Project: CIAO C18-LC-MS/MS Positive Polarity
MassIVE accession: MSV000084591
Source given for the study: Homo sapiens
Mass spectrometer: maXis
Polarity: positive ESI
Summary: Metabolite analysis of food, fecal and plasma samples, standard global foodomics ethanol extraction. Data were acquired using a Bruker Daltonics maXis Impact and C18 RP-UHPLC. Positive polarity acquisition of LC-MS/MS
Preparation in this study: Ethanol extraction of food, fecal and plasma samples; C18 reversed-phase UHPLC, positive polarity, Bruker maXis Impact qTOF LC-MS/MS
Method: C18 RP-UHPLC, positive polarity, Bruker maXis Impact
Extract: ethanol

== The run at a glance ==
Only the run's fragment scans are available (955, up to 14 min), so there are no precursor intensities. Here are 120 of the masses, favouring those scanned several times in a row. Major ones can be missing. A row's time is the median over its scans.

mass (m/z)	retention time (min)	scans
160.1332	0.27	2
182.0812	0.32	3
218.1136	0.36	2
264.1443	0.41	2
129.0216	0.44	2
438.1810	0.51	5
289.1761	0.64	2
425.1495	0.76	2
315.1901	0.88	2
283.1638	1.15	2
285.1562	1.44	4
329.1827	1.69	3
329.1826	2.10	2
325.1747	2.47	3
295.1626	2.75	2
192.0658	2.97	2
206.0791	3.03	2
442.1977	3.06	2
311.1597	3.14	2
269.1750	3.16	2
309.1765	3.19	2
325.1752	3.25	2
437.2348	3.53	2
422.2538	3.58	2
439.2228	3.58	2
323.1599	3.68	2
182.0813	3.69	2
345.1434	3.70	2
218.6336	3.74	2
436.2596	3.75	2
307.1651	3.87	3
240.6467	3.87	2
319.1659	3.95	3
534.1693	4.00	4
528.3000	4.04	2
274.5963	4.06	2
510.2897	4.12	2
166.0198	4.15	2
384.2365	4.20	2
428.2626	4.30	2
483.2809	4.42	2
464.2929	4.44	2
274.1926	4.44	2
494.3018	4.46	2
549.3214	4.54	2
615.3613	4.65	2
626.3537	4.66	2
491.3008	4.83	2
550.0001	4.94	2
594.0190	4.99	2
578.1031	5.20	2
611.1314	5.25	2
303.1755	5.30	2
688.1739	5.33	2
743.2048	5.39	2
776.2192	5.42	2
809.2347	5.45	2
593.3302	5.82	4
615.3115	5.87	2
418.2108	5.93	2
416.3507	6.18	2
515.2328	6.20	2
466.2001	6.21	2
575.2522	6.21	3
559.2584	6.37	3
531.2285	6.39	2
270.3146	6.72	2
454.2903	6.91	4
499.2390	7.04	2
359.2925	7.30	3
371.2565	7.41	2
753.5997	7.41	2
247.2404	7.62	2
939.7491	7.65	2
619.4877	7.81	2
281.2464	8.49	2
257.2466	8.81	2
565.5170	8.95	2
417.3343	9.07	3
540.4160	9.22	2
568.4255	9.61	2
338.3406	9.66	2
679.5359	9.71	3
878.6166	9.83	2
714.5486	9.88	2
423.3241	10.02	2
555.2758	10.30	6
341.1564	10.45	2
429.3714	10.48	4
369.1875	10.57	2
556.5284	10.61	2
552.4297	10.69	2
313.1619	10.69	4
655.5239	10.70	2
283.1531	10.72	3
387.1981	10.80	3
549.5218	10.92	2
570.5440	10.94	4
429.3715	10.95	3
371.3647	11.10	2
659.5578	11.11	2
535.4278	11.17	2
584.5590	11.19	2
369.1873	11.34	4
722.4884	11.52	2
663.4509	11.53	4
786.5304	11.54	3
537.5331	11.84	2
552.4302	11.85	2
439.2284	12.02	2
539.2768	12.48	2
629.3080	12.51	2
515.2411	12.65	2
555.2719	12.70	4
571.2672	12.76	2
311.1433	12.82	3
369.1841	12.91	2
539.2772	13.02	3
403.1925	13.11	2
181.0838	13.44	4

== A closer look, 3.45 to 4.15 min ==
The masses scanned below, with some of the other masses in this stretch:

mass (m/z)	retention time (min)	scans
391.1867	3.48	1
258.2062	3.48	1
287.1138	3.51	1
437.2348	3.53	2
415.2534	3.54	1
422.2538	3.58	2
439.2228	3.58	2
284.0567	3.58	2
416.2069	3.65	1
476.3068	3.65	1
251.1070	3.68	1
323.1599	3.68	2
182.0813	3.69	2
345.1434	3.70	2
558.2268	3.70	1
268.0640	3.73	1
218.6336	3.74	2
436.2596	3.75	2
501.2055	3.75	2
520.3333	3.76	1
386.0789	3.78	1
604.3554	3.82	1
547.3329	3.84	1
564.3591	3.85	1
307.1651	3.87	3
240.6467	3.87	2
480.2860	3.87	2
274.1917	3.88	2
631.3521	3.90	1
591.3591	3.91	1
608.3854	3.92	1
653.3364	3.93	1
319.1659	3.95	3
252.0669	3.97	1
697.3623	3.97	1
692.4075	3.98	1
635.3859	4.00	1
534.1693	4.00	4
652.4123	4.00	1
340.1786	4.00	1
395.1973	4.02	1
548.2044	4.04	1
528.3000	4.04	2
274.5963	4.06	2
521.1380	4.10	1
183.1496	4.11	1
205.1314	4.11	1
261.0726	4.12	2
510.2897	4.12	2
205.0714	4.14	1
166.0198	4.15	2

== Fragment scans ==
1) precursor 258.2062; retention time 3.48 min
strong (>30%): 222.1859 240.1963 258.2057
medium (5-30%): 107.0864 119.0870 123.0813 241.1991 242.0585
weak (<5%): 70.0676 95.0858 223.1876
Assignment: Likely formula C14H27NO3 ([M+H]+, ion C14H28NO3+). Confidence 0.91.
Possible structures for C14H27NO3 [M+H]+ (probability): CC1NC(CCCCCCCC(=O)O)CCC1O: 12%; none of these: 88%
Peaks: 258.2057 = C14H28NO3+ (precursor); 240.1963 = C14H26NO2+ loss of H2O; 222.1859 = C14H24NO+ loss of 2 H2O; 95.0858 = C7H11+

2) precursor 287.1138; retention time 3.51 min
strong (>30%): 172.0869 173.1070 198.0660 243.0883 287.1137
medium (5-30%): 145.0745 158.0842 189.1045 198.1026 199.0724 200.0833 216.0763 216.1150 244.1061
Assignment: Likely 10-(2-hydroxyethyl)-7,8-dimethylbenzo[g]pteridine-2,4-dione, Cc1cc2nc3c(=O)[nH]c(=O)nc-3n(CCO)c2cc1C (C14H14N4O3, [M+H]+). Confidence 0.76. Likely class: Pteridines and derivatives.
Possible structures for C14H14N4O3 [M+H]+ (probability): 10-(2-hydroxyethyl)-7,8-dimethylbenzo[g]pteridine-2,4-dione, Cc1cc2nc3c(=O)[nH]c(=O)nc-3n(CCO)c2cc1C: 76%; none of these: 24%
Peaks: 287.1137 = C14H15N4O3+ (precursor); 244.1061 = C13H14N3O2+ loss of HNCO; 216.0763 = C11H10N3O2+ loss of C3H5NO; 198.1026 = C12H12N3+ loss of C2H3NO3; 198.0660 = C11H8N3O+ loss of C3H7NO2; 173.1070 = C11H13N2+; 172.0869 = C10H10N3+; 158.0842 = C10H10N2+•; 145.0745 = C9H9N2+

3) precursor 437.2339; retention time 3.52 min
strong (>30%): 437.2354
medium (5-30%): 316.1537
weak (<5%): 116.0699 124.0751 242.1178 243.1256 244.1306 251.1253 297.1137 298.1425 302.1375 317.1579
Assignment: Ion formula probably C18H38NaO10+. This ion alone may not settle the call.

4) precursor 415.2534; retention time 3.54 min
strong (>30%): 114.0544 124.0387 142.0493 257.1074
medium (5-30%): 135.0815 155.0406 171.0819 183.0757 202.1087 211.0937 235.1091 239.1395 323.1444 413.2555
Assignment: By mass alone: 142.0493 C6H8NO3+, 114.0544 C5H8NO2+.

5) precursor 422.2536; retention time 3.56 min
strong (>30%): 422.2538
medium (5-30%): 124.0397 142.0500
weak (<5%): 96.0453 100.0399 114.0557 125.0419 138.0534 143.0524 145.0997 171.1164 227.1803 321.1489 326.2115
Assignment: By mass alone: 142.0500 C6H8NO3+, 124.0397 C6H6NO2+, 100.0399 C4H6NO2+.

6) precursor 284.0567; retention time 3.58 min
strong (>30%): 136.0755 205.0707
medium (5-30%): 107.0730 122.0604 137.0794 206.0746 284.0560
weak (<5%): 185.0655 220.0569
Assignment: [M+H]+ of C10H12F3NO3S; best candidate, uncertain: Cc1c(OCC(F)(F)F)ccnc1CS(C)(=O)=O. Confidence 0.55. Likely class: Pyridines and derivatives.
Possible structures for C10H12F3NO3S [M+H]+ (probability): Cc1c(OCC(F)(F)F)ccnc1CS(C)(=O)=O: 55%; Cc1c(OCC(F)(F)F)ccnc1CS(=O)CO: 8%; none of these: 37%
Peaks: 284.0560 = C10H13F3NO3S+ (precursor); 220.0569 = C9H9F3NO2+ loss of CH4OS; 205.0707 = C9H10F3NO+•

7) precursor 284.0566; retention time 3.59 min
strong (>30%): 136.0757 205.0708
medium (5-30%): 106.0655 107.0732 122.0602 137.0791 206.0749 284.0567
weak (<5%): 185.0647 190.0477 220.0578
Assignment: [M+H]+ of C10H12F3NO3S; best candidate, uncertain: Cc1c(OCC(F)(F)F)ccnc1CS(C)(=O)=O. Confidence 0.54. Likely class: Pyridines and derivatives.
Possible structures for C10H12F3NO3S [M+H]+ (probability): Cc1c(OCC(F)(F)F)ccnc1CS(C)(=O)=O: 54%; Cc1c(OCC(F)(F)F)ccnc1CS(=O)CO: 8%; none of these: 38%
Peaks: 284.0567 = C10H13F3NO3S+ (precursor); 220.0578 = C9H9F3NO2+ loss of CH4OS; 205.0708 = C9H10F3NO+•; 190.0477 = C8H7F3NO+ loss of C2H6O2S

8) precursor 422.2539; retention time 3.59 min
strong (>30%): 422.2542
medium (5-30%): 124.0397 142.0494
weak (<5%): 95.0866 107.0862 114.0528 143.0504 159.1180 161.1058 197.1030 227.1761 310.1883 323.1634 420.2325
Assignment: By mass alone: 142.0494 C6H8NO3+, 124.0397 C6H6NO2+.

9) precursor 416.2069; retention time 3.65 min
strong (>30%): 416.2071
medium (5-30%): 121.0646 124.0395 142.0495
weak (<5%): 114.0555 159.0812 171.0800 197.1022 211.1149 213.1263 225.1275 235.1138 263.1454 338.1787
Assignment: Ion formula probably C23H30NO6+. Confidence 0.66.
Possible structures for C23H29NO6 [M+H]+ (probability): CC1=NC2(C(=O)CO)C(CC3C4CC(O)C5=CC(=O)C=CC5(C)C4C(O)CC32C)O1: 39%; none of these: 61%
Peaks: 416.2071 = C23H30NO6+ (precursor); 225.1275 = C16H17O+; 213.1263 = C15H17O+; 197.1022 = C7H17O6+; 171.0800 = C12H11O+; 142.0495 = C6H8NO3+; 124.0395 = C6H6NO2+; 121.0646 = C8H9O+; 114.0555 = C5H8NO2+

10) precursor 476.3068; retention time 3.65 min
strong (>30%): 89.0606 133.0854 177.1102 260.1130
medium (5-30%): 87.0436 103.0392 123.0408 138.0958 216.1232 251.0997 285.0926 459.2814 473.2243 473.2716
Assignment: Ion formula probably C24H43N3NaO5+. Confidence 0.55.
Peaks: 459.2814 = C24H40N2NaO5+ loss of NH3; 251.0997 = C10H16N2NaO4+; 216.1232 = C10H18NO4+; 103.0392 = C4H7O3+; 87.0436 = C4H7O2+

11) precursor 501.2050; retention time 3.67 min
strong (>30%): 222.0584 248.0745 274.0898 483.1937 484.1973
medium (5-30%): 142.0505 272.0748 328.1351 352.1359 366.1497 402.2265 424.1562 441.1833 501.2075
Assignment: Precursor loses H2O to 483.1937, C2H4O2 to 441.1833.

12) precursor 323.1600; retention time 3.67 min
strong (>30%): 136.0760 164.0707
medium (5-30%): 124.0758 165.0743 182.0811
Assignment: Ion formula probably C16H23N2O5+. Confidence 0.51.
Peaks: 182.0811 = C9H12NO3+; 164.0707 = C9H10NO2+; 136.0760 = C8H10NO+; 124.0758 = C7H10NO+

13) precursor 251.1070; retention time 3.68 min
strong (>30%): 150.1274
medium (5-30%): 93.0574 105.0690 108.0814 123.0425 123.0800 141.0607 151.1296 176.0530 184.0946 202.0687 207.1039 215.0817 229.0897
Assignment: By mass alone: 108.0814 C7H10N+, 105.0690 C8H9+.

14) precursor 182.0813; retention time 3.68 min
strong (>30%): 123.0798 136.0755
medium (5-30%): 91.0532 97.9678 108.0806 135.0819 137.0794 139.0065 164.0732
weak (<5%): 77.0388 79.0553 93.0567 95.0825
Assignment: Likely formula C9H11NO3 ([M+H]+, ion C9H12NO3+). Confidence 0.90.
Peaks: 136.0755 = C8H10NO+ loss of CH2O2; 108.0806 = C7H10N+ loss of C2H2O3; 91.0532 = C7H7+ loss of C2H5NO3; 77.0388 = C6H5+

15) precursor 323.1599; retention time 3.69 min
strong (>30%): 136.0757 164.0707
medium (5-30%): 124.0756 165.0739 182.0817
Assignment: Ion formula probably C16H23N2O5+. Confidence 0.51.
Peaks: 182.0817 = C9H12NO3+; 164.0707 = C9H10NO2+; 136.0757 = C8H10NO+; 124.0756 = C7H10NO+

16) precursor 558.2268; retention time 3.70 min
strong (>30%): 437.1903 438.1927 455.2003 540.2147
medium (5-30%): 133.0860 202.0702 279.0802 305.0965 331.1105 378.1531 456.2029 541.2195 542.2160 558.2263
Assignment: C26H30F2N7O5+ fits the precursor's mass; [M+H]+ of C26H29F2N7O5. Structure not assigned.
Peaks: 558.2263 = C26H30F2N7O5+ (precursor); 540.2147 = C26H28F2N7O4+ loss of H2O; 202.0702 = C8H12NO5+

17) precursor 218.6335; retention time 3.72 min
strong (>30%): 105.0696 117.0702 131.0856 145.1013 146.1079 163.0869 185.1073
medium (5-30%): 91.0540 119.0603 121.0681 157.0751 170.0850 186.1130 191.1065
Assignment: Unknown.

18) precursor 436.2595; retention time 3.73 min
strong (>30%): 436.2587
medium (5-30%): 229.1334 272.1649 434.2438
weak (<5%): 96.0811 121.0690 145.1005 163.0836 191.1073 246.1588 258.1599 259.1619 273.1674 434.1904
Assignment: By mass alone: 145.1005 C11H13+, 96.0811 C6H10N+.

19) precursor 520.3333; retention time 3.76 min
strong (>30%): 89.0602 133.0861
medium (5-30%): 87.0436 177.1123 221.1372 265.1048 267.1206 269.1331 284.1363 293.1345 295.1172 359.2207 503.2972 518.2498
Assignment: Likely undecaethylene glycol, OCCOCCOCCOCCOCCOCCOCCOCCOCCOCCOCCO (C22H46O12, [M+NH4]+). Confidence 0.82. Likely class: Organooxygen compounds.
Possible structures for C22H46O12 [M+NH4]+ (probability): undecaethylene glycol, OCCOCCOCCOCCOCCOCCOCCOCCOCCOCCOCCO: 82%; none of these: 18%
Peaks: 267.1206 = C14H19O5+; 265.1048 = C14H17O5+; 221.1372 = C10H21O5+ (piece *CCOCCOCCOCCOCCO); 177.1123 = C8H17O4+ (piece *CCOCCOCCOCCO); 133.0861 = C6H13O3+ (piece *CCOCCOCCO); 89.0602 = C4H9O2+ (piece *CCOCCO); 87.0436 = C4H7O2+

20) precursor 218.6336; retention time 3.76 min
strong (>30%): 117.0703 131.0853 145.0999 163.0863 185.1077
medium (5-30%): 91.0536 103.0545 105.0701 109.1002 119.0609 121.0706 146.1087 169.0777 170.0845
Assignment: Not annotated.

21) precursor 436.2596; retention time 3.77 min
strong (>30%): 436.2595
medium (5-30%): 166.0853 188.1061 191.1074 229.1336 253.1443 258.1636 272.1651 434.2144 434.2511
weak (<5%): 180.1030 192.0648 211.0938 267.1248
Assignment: Unassigned.

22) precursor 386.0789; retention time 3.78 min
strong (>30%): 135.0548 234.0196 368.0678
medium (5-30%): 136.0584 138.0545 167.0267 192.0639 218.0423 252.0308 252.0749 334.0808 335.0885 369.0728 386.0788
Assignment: Likely formula C16H14F3N3O3S ([M+H]+, ion C16H15F3N3O3S+). Confidence 0.95.
Possible structures for C16H14F3N3O3S [M+H]+ (probability): Cc1c(OCC(F)(F)F)ccnc1CS(=O)c1nc2ccc(O)cc2[nH]1: 12%; OCc1c(OCC(F)(F)F)ccnc1CSc1nc2c(O)cccc2[nH]1 (in silico): 10%; none of these: 78%
Peaks: 386.0788 = C16H15F3N3O3S+ (precursor); 368.0678 = C16H13F3N3O2S+ loss of H2O; 252.0308 = C9H9F3NO2S+; 234.0196 = C9H7F3NOS+; 138.0545 = C7H8NO2+; 135.0548 = C7H7N2O+

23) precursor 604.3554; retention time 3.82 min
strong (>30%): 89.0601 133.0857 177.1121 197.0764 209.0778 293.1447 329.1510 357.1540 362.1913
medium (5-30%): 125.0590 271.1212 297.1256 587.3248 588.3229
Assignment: Ion formula probably C26H54NO14+. A better scan would help confirm this. Confidence 0.85.
Peaks: 588.3229 = C25H50NO14+ loss of CH4; 587.3248 = C26H51O14+ loss of NH3; 329.1510 = C23H21O2+; 297.1256 = C22H17O+; 177.1121 = C8H17O4+; 133.0857 = C6H13O3+; 125.0590 = C7H9O2+; 89.0601 = C4H9O2+

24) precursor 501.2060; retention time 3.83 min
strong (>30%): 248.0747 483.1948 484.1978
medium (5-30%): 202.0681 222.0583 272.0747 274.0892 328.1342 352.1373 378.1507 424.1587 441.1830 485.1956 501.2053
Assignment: Precursor loses H2O to 483.1948.

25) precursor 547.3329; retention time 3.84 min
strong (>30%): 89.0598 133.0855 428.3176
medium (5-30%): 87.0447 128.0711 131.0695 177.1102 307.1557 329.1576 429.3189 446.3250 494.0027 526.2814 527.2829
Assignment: Likely dodecaethylene glycol, OCCOCCOCCOCCOCCOCCOCCOCCOCCOCCOCCOCCO (C24H50O13, [M+H]+). Confidence 0.79. Likely class: Organooxygen compounds.
Possible structures for C24H50O13 [M+H]+ (probability): dodecaethylene glycol, OCCOCCOCCOCCOCCOCCOCCOCCOCCOCCOCCOCCO: 79%; none of these: 21%
Peaks: 133.0855 = C6H13O3+ (piece *CCOCCOCCO); 131.0695 = C6H11O3+; 89.0598 = C4H9O2+ (piece *CCOCCO); 87.0447 = C4H7O2+

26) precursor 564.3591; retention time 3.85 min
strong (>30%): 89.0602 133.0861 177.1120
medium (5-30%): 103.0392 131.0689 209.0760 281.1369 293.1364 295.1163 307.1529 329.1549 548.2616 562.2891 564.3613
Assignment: Appears at about the same time as scan 25, and the two masses fit one molecule, C24H50O13, as [M+H]+ there and [M+NH4]+ here. Likely dodecaethylene glycol, OCCOCCOCCOCCOCCOCCOCCOCCOCCOCCOCCOCCO (C24H50O13, [M+NH4]+). Confidence 0.74.
Possible structures for C24H50O13 [M+NH4]+ (probability): dodecaethylene glycol, OCCOCCOCCOCCOCCOCCOCCOCCOCCOCCOCCOCCO: 74%; none of these: 26%
Peaks: 564.3613 = C24H54NO13+ (precursor); 307.1529 = C17H23O5+; 295.1163 = C15H19O6+; 293.1364 = C16H21O5+; 281.1369 = C15H21O5+; 177.1120 = C8H17O4+ (piece *CCOCCOCCOCCO); 133.0861 = C6H13O3+ (piece *CCOCCOCCO); 131.0689 = C6H11O3+; 103.0392 = C4H7O3+; 89.0602 = C4H9O2+ (piece *CCOCCO)

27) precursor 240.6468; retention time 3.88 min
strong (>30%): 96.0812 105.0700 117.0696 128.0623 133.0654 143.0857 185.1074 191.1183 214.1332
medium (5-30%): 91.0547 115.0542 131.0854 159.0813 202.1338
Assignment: Not annotated.

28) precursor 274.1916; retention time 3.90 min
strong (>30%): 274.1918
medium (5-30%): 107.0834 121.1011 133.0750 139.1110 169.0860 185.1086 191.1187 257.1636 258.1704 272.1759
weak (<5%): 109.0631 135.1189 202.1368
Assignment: Ion formula probably C16H24N3O+. A better scan would help confirm this.

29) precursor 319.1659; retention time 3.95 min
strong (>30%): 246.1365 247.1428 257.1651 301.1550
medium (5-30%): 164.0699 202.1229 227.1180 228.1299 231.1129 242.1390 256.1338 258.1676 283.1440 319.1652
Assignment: Likely formula C17H22N2O4 ([M+H]+, ion C17H23N2O4+). Confidence 0.71.
Peaks: 319.1652 = C17H23N2O4+ (precursor); 301.1550 = C17H21N2O3+ loss of H2O; 283.1440 = C17H19N2O2+ loss of 2 H2O; 257.1651 = C16H21N2O+ loss of CH2O3; 256.1338 = C16H18NO2+ loss of CH5NO2; 246.1365 = C14H18N2O2+•; 242.1390 = C12H20NO4+ loss of C5H3N; 231.1129 = C13H15N2O2+ loss of C4H8O2; 227.1180 = C14H15N2O+ loss of C3H8O3; 202.1229 = C13H16NO+; 164.0699 = C9H10NO2+

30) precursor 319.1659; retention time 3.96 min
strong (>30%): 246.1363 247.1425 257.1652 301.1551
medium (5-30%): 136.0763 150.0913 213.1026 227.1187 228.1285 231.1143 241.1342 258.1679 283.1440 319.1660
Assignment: Likely formula C17H22N2O4 ([M+H]+, ion C17H23N2O4+). Confidence 0.71.
Peaks: 319.1660 = C17H23N2O4+ (precursor); 301.1551 = C17H21N2O3+ loss of H2O; 283.1440 = C17H19N2O2+ loss of 2 H2O; 257.1652 = C16H21N2O+ loss of CH2O3; 246.1363 = C14H18N2O2+•; 241.1342 = C15H17N2O+ loss of C2H6O3; 213.1026 = C13H13N2O+; 150.0913 = C9H12NO+

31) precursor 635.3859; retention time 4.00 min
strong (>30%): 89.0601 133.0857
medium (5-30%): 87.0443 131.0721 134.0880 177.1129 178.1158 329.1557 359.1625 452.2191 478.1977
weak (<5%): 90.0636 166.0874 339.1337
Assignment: Likely HO-PEG14-OH, OCCOCCOCCOCCOCCOCCOCCOCCOCCOCCOCCOCCOCCOCCO (C28H58O15, [M+H]+). Confidence 0.72. Likely class: Organooxygen compounds. A better scan would help confirm this.
Possible structures for C28H58O15 [M+H]+ (probability): HO-PEG14-OH, OCCOCCOCCOCCOCCOCCOCCOCCOCCOCCOCCOCCOCCOCCO: 72%; none of these: 28%
Peaks: 133.0857 = C6H13O3+ (piece *CCOCCOCCO); 89.0601 = C4H9O2+ (piece *CCOCCO); 87.0443 = C4H7O2+

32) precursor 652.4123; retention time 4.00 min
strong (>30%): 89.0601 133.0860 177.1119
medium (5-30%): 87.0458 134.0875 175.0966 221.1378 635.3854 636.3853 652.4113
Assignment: Elutes with scan 31, and together they fit one molecule, C28H58O15, as [M+H]+ there and [M+NH4]+ here. C28H58O15, [M+NH4]+: HO-PEG14-OH or an isomer (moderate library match). OCCOCCOCCOCCOCCOCCOCCOCCOCCOCCOCCOCCOCCOCCO.
Peaks: 652.4113 = C28H62NO15+ (precursor); 635.3854 = C28H59O15+ loss of NH3; 221.1378 = C10H21O5+; 177.1119 = C8H17O4+; 175.0966 = C8H15O4+; 133.0860 = C6H13O3+; 89.0601 = C4H9O2+

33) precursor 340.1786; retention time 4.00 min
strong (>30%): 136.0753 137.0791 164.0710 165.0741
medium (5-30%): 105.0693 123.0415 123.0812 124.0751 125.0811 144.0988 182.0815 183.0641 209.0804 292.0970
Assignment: By mass alone: 105.0693 C8H9+.

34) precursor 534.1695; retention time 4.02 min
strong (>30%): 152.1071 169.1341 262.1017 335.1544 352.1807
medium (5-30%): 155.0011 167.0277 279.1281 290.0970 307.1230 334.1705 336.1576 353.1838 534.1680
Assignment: By mass alone: 169.1341 C9H17N2O+, 152.1071 C9H14NO+.

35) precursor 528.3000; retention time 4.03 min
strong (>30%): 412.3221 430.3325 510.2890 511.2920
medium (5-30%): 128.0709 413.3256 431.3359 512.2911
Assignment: Likely formula C27H45NO7S ([M+H]+, ion C27H46NO7S+). Confidence 0.96.
Peaks: 510.2890 = C27H44NO6S+ loss of H2O; 430.3325 = C27H44NO3+ loss of H2O4S; 412.3221 = C24H46NO2S+; 128.0709 = C6H10NO2+

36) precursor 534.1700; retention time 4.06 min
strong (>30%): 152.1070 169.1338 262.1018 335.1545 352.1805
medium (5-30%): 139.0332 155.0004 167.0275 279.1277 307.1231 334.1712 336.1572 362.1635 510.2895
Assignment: By mass alone: 169.1338 C9H17N2O+, 152.1070 C9H14NO+.

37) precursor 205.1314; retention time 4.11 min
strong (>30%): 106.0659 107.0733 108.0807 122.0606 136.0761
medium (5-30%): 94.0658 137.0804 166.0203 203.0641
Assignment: By mass alone: 108.0807 C7H10N+, 94.0658 C6H8N+.

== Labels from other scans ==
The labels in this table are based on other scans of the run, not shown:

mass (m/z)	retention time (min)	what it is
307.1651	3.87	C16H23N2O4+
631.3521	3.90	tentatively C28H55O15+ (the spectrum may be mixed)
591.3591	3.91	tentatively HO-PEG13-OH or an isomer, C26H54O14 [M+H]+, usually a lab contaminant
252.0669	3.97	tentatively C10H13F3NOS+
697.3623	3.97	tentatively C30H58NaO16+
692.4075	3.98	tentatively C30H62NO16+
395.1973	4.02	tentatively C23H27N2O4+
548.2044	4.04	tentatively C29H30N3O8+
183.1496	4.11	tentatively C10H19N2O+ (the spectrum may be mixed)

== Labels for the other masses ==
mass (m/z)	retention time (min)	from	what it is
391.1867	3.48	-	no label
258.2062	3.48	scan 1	probably C14H27NO3 [M+H]+
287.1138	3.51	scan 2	likely 10-(2-hydroxyethyl)-7,8-dimethylbenzo[g]pteridine-2,4-dione, C14H14N4O3 [M+H]+
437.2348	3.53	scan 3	tentatively C18H38NaO10+
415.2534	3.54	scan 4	no label
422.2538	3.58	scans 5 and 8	no label
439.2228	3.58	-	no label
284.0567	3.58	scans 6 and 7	tentatively Cc1c(OCC(F)(F)F)ccnc1CS(C)(=O)=O, C10H12F3NO3S [M+H]+
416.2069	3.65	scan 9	tentatively C23H30NO6+
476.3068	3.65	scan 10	tentatively C24H43N3NaO5+
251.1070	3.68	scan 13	no label
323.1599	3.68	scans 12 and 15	tentatively C16H23N2O5+
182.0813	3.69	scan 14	probably C9H11NO3 [M+H]+
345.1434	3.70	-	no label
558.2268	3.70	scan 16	probably C26H29F2N7O5 [M+H]+
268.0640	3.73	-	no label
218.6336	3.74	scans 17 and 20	no label
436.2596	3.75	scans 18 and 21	no label
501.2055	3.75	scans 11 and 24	no label
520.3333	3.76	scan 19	likely undecaethylene glycol, C22H46O12 [M+NH4]+, usually a lab contaminant
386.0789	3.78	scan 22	probably C16H14F3N3O3S [M+H]+
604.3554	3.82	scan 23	tentatively C26H54NO14+
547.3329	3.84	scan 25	likely dodecaethylene glycol, C24H50O13 [M+H]+, usually a lab contaminant
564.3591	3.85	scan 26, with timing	probably [M+NH4]+ of the molecule that gives 547.3329 (likely dodecaethylene glycol), usually a lab contaminant
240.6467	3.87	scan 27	no label
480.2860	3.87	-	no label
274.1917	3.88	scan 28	tentatively C16H24N3O+
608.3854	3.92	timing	probably [M+NH4]+ of the molecule that gives 591.3591 (tentatively HO-PEG13-OH or an isomer), usually a lab contaminant
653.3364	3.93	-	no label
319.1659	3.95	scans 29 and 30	probably C17H22N2O4 [M+H]+
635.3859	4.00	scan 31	likely HO-PEG14-OH, C28H58O15 [M+H]+, usually a lab contaminant
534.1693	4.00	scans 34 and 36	no label
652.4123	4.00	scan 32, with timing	probably [M+NH4]+ of the molecule that gives 635.3859 (likely HO-PEG14-OH), usually a lab contaminant
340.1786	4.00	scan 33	no label
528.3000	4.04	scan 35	probably C27H45NO7S [M+H]+
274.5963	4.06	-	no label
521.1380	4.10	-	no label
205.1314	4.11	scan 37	no label
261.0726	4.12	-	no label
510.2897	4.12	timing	probably [M+H-H2O]+ of the molecule that gives 528.3000 (C27H45NO7S)
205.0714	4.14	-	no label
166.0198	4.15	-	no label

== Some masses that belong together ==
- At 3.84 min, 2 masses probably come from one molecule, likely dodecaethylene glycol (C24H50O13), usually a lab contaminant: 547.3329 [M+H]+ and 564.3591 [M+NH4]+.
- At 3.91 min, 2 masses probably come from one molecule, tentatively HO-PEG13-OH or an isomer (C26H54O14), usually a lab contaminant: 591.3591 [M+H]+ and 608.3854 [M+NH4]+.
- At 4.00 min, 2 masses probably come from one molecule, likely HO-PEG14-OH (C28H58O15), usually a lab contaminant: 635.3859 [M+H]+ and 652.4123 [M+NH4]+.
- At 4.04 min, 2 masses probably come from one molecule, C27H45NO7S: 528.3000 [M+H]+ and 510.2897 [M+H-H2O]+.